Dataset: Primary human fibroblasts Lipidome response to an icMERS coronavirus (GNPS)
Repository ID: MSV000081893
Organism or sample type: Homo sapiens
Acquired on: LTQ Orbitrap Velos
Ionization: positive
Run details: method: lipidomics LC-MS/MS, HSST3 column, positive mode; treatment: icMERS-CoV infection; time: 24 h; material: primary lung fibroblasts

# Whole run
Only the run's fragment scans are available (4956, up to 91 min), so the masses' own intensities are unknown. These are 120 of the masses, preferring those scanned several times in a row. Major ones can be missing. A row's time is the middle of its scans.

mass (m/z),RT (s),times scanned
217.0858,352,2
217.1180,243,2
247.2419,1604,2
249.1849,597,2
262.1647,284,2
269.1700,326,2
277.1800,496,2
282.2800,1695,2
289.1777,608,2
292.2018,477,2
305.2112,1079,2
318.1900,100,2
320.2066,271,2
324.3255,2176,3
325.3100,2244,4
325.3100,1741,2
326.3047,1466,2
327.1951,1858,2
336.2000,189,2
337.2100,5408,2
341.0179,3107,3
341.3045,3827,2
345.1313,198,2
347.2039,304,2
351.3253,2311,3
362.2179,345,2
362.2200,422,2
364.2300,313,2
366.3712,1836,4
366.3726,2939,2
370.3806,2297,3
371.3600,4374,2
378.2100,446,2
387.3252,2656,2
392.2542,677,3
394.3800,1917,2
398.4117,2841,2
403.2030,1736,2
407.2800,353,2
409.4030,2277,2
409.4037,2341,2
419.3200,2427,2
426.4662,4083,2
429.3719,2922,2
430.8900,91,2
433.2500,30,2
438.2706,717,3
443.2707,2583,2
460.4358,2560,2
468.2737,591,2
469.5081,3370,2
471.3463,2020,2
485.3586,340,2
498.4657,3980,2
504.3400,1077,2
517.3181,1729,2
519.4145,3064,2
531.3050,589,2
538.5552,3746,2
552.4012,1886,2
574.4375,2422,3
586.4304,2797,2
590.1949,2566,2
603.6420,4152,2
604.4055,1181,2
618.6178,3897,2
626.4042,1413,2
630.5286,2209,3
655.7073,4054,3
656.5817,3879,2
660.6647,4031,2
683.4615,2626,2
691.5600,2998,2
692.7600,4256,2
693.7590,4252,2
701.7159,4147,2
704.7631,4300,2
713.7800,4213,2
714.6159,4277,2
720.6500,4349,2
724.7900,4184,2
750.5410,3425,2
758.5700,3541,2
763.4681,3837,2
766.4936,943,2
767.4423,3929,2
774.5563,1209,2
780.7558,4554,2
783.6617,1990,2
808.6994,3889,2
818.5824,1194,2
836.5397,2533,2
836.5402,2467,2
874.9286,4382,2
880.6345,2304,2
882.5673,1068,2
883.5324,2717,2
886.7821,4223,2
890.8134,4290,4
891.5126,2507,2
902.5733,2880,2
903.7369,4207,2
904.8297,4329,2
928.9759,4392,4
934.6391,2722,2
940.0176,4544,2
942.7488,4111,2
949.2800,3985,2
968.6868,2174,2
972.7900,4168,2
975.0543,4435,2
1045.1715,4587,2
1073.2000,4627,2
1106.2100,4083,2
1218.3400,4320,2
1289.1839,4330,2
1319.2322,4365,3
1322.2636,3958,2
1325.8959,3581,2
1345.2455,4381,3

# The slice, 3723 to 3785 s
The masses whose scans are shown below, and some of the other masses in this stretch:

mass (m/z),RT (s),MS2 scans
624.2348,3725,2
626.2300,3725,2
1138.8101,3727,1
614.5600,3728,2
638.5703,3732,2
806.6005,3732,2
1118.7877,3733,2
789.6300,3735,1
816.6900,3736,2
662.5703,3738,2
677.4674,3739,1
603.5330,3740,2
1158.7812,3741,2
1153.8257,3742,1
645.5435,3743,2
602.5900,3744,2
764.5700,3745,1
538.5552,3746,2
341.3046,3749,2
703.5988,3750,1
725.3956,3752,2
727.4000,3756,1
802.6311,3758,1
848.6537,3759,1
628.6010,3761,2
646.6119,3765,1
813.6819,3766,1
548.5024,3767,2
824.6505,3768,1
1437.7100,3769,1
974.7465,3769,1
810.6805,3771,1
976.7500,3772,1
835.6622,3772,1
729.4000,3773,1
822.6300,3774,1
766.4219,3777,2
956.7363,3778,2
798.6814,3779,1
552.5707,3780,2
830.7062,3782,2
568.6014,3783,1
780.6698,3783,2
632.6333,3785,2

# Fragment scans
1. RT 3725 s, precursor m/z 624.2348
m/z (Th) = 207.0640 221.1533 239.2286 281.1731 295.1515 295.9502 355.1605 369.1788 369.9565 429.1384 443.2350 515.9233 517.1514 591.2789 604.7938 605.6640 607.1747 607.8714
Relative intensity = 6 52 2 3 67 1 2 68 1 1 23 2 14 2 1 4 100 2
Likely siloxane background ion. This scan alone may not settle the call. Estimated probability 0.93.

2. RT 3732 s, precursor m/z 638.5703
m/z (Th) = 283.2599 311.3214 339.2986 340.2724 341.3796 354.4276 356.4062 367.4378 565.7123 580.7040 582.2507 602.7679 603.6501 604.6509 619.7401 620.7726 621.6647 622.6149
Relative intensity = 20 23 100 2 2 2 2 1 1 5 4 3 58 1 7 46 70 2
Best ion formula, uncertain: C39H76NO5+. Much of the strong signal is not assigned to this ion.

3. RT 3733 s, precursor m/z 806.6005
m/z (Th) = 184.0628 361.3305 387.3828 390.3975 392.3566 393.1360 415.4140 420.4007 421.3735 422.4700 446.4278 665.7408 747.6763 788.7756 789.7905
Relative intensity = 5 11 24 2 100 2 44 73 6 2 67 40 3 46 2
Best ion formula, uncertain: C47H85NO7P+. This scan alone may not settle the call.

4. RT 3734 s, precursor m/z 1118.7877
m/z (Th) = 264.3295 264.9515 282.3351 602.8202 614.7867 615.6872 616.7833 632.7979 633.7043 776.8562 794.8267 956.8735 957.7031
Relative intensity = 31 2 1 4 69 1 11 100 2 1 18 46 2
Composition C60H112NO17+; not identified further. This scan alone may not settle the call. Much of the strong signal is not assigned to this ion.

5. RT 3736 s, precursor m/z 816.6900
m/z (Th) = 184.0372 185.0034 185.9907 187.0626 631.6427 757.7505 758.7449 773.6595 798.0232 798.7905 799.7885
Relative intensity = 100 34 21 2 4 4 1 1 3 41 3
A weak lead: SM 41:2;O2, C46H91N2O6P, [M+NH4]+. This scan alone may not settle the call. Estimated probability 0.61.
Peaks: 184.0372 = C4H11NO5P+

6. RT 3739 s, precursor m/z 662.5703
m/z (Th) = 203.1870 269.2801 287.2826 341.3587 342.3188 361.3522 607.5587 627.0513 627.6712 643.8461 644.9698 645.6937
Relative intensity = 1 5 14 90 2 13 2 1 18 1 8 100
Composition C41H76NO5+; not identified further. This scan alone may not settle the call. Much of the strong signal is not assigned to this ion.

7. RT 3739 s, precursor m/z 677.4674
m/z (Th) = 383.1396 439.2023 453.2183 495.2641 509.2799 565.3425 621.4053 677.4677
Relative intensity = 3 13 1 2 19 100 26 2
Best ion formula, uncertain: C43H66O4P+. Estimated probability 0.52.
Peaks: 677.4677 = C43H66O4P+ precursor | 621.4053 = C39H58O4P+ (loss of C4H8) | 565.3425 = C35H50O4P+ | 509.2799 = C31H42O4P+ | 439.2023 = C26H32O4P+

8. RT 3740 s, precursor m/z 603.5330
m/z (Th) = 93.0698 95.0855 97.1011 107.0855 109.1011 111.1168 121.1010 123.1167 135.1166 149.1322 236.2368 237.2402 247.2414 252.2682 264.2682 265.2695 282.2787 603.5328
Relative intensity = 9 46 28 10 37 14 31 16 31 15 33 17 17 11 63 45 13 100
Composition C39H71O4+; not identified further. Estimated probability 0.96. Class: Glycerolipids. This scan alone may not settle the call.
Peaks: 603.5328 = C39H71O4+ precursor | 247.2414 = C18H31+ | 149.1322 = C11H17+ | 135.1166 = C10H15+ | 123.1167 = C9H15+ | 121.1010 = C9H13+ | 111.1168 = C8H15+ | 109.1011 = C8H13+ | 107.0855 = C8H11+ | 97.1011 = C7H13+ | 95.0855 = C7H11+ | 93.0698 = C7H9+

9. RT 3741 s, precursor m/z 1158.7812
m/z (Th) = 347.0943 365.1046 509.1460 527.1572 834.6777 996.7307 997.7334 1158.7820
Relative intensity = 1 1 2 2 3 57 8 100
[M+Na]+ of C60H113NO18; a weak lead is CCCCCCCCCCCCCC=CC(O)C(COC1OC(CO)C(O)C(OC2OC(CO)C(O)C(O)C2O)C1OC1OC(CO)C(O)C(O)C1O)NC(=O)CCCCCCCCCCCCCCCCCCCCCCC or something close to it. Estimated probability 0.52. Class: Sphingolipids.
Structure candidates for C60H113NO18 [M+Na]+, most likely first: CCCCCCCCCCCCCC=CC(O)C(COC1OC(CO)C(O)C(OC2OC(CO)C(O)C(O)C2O)C1OC1OC(CO)C(O)C(O)C1O)NC(=O)CCCCCCCCCCCCCCCCCCCCCCC 17% | CCCCCCCCCCCCCC=CC(O)C(COC1OC(COC2OC(CO)C(OC3OC(CO)C(O)C(O)C3O)C(O)C2O)C(O)C(O)C1O)NC(=O)CCCCCCCCCCCCCCCCCCCCCCC 9% | CCCCCCCCCCCCCC=CC(O)C(COC1OC(CO)C(OC2OC(CO)C(OC3OC(CO)C(O)C(O)C3O)C(O)C2O)C(O)C1O)NC(=O)CCCCCCCCCCCCCCCCCCCCCCC 7% | iGb3Cer d18:1/24:0, CCCCCCCCCCCCCC=CC(O)C(COC1OC(CO)C(OC2OC(CO)C(O)C(OC3OC(CO)C(O)C(O)C3O)C2O)C(O)C1O)NC(=O)CCCCCCCCCCCCCCCCCCCCCCC 5% | something else 62%
Peaks: 1158.7820 = C60H113NNaO18+ precursor | 996.7307 = C54H103NNaO13+ | 834.6777 = C48H93NNaO8+

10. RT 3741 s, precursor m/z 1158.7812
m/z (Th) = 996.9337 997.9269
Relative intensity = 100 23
Best ion formula, uncertain: C60H113NNaO18+. This scan alone may not settle the call.

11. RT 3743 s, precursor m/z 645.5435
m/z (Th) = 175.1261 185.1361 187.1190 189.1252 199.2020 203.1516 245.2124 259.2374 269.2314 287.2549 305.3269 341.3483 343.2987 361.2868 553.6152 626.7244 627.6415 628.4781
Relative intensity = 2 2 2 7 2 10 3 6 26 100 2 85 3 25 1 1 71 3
Composition C41H73O5+; not identified further. This scan alone may not settle the call. Much of the strong signal is not assigned to this ion.

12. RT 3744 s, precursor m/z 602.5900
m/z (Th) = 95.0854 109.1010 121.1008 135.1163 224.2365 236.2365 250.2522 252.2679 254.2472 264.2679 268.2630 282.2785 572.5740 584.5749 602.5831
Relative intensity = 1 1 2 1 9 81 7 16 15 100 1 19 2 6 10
C40H76NO2+; most likely C40H77NO3 as [M+H-H2O]+. No structure assigned. Estimated probability 0.98.
Peaks: 602.5831 = C40H76NO2+ precursor | 584.5749 = C40H74NO+ (loss of H2O) | 282.2785 = C18H36NO+ | 264.2679 = C18H34N+ | 254.2472 = C16H32NO+ | 252.2679 = C17H34N+ | 250.2522 = C17H32N+ | 236.2365 = C16H30N+ | 224.2365 = C15H30N+

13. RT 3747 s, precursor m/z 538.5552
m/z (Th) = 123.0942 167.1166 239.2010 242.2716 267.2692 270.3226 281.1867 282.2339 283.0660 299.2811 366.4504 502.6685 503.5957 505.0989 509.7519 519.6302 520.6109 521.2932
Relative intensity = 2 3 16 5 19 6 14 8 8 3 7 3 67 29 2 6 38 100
Best ion formula, uncertain: C35H72NO2+. This scan alone may not settle the call.

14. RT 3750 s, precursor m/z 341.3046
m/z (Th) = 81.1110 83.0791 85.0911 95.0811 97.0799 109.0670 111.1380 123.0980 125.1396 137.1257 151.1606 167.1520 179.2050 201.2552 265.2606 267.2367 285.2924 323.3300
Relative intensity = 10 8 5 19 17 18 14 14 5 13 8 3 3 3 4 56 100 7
Best ion formula, uncertain: C21H41O3+. This scan alone may not settle the call.

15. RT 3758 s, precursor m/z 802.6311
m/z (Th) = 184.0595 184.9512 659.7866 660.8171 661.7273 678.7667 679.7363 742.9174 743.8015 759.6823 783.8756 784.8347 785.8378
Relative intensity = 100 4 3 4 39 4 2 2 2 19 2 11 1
C45H89NO8P+; most likely C45H88NO8P as [M+H]+. No structure assigned. Estimated probability 0.91. Class: Glycerophospholipids. This scan alone may not settle the call.
Peaks: 184.0595 = C8H10NO4+

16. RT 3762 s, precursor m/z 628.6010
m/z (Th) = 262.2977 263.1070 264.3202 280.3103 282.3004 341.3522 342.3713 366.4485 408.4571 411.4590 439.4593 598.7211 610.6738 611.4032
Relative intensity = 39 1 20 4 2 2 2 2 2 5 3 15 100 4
Composition C42H78NO2+; not identified further. This scan alone may not settle the call. Much of the strong signal is not assigned to this ion.

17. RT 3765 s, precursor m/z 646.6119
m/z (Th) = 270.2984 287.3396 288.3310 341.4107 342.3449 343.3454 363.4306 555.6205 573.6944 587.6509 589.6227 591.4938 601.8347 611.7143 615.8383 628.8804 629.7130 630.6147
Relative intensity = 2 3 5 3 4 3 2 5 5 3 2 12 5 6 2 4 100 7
Likely inorganic or metal-containing ion. Estimated probability 0.65.

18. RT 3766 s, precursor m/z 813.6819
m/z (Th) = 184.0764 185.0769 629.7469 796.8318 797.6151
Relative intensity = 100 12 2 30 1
Likely the lipid SM 42:2;O2 (C47H93N2O6P, [M+H]+). Estimated probability 0.88.
Peaks: 184.0764 = C12H10NO+

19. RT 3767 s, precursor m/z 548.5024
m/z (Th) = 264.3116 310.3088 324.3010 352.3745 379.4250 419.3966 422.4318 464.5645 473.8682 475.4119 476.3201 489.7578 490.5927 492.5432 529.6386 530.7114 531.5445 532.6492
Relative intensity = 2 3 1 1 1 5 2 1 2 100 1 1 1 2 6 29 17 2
Best ion formula, uncertain: C35H66NO3+. This scan alone may not settle the call. Estimated probability 0.77.
Peaks: 475.4119 = C31H55O3+ (loss of C4H11N)

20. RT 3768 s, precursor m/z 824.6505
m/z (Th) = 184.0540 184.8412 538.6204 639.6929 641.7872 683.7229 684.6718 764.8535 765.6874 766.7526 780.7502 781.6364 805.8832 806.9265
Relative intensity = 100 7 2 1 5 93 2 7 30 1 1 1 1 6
Best ion formula, uncertain: C48H91NO7P+. This scan alone may not settle the call.

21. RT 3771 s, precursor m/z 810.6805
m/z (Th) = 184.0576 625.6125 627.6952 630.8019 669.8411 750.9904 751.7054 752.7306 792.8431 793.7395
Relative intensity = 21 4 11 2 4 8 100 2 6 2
Best ion formula, uncertain: C48H92NO8+. Much of the strong signal is not assigned to this ion.

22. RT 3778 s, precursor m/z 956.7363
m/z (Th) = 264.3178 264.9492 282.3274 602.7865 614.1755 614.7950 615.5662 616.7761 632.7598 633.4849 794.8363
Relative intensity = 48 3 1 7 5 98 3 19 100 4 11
Composition C54H102NO12+; not identified further. This scan alone may not settle the call. Much of the strong signal is not assigned to this ion.

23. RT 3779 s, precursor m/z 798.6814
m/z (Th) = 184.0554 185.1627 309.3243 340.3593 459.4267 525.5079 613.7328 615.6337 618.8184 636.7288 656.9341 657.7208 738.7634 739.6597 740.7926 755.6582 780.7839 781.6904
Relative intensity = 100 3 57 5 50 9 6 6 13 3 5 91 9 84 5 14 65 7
Best ion formula, uncertain: C47H92NO8+. This ion alone may not settle the call. Much of the strong signal is not assigned to this ion.

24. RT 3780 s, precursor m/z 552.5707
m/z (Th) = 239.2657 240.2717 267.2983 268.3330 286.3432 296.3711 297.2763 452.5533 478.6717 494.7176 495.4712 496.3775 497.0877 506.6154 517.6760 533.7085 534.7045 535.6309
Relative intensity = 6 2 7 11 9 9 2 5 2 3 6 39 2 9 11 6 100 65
Best ion formula, uncertain: C36H74NO2+. This scan alone may not settle the call.

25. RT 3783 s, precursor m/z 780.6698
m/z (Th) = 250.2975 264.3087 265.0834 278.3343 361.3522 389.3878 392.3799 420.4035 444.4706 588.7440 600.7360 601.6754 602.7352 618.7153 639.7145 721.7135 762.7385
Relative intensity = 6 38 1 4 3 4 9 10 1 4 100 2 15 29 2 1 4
Composition C47H90NO7+; not identified further. This scan alone may not settle the call. Much of the strong signal is not assigned to this ion.

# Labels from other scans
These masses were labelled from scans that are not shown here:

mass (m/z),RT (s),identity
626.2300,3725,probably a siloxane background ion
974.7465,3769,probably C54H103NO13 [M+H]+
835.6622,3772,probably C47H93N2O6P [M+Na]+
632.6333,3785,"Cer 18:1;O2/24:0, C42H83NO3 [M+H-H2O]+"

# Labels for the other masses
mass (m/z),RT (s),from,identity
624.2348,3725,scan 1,probably a siloxane background ion
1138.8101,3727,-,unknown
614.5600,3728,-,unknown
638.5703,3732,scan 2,tentatively C39H76NO5+ (the spectrum may be mixed)
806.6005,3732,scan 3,tentatively C47H85NO7P+
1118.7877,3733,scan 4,probably C60H112NO17+ (the spectrum may be mixed)
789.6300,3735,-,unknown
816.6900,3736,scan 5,"tentatively SM 41:2;O2, C46H91N2O6P [M+NH4]+"
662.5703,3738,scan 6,probably C41H76NO5+ (the spectrum may be mixed)
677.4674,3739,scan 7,tentatively C43H66O4P+
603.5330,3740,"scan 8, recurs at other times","probably C39H71O4+ (perhaps background, or a peak's tail)"
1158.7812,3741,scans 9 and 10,"tentatively CCCCCCCCCCCCCC=CC(O)C(COC1OC(CO)C(O)C(OC2OC(CO)C(O)C(O)C2O)C1OC1OC(CO)C(O)C(O)C1O)NC(=O)CCCCCCCCCCCCCCCCCCCCCCC or an isomer, C60H113NO18 [M+Na]+"
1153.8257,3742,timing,probably [M+NH4]+ of the molecule that gives 1158.7812 (C60H113NO18)
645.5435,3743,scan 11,probably C41H73O5+ (the spectrum may be mixed)
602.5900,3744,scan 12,probably C40H77NO3 [M+H-H2O]+
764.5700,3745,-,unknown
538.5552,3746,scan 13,tentatively C35H72NO2+
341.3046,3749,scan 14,tentatively C21H41O3+
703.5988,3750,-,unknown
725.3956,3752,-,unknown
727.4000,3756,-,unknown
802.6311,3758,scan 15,probably C45H88NO8P [M+H]+
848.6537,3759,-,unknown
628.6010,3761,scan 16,probably C42H78NO2+ (the spectrum may be mixed)
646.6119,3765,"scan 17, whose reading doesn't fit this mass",unknown
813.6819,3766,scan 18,"likely SM 42:2;O2, C47H93N2O6P [M+H]+"
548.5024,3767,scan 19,tentatively C35H66NO3+
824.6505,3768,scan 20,tentatively C48H91NO7P+
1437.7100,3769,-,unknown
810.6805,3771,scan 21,tentatively C48H92NO8+ (the spectrum may be mixed)
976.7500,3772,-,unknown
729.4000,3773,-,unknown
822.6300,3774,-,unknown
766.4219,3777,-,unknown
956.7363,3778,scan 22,probably C54H102NO12+ (the spectrum may be mixed)
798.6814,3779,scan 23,tentatively C47H92NO8+ (the spectrum may be mixed)
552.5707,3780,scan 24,tentatively C36H74NO2+
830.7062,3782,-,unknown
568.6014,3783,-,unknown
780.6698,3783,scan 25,probably C47H90NO7+ (the spectrum may be mixed)

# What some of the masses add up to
- At 3741 s, 2 masses probably come from one molecule, tentatively CCCCCCCCCCCCCC=CC(O)C(COC1OC(CO)C(O)C(OC2OC(CO)C(O)C(O)C2O)C1OC1OC(CO)C(O)C(O)C1O)NC(=O)CCCCCCCCCCCCCCCCCCCCCCC or an isomer (C60H113NO18): 1158.7812 [M+Na]+ and 1153.8257 [M+NH4]+.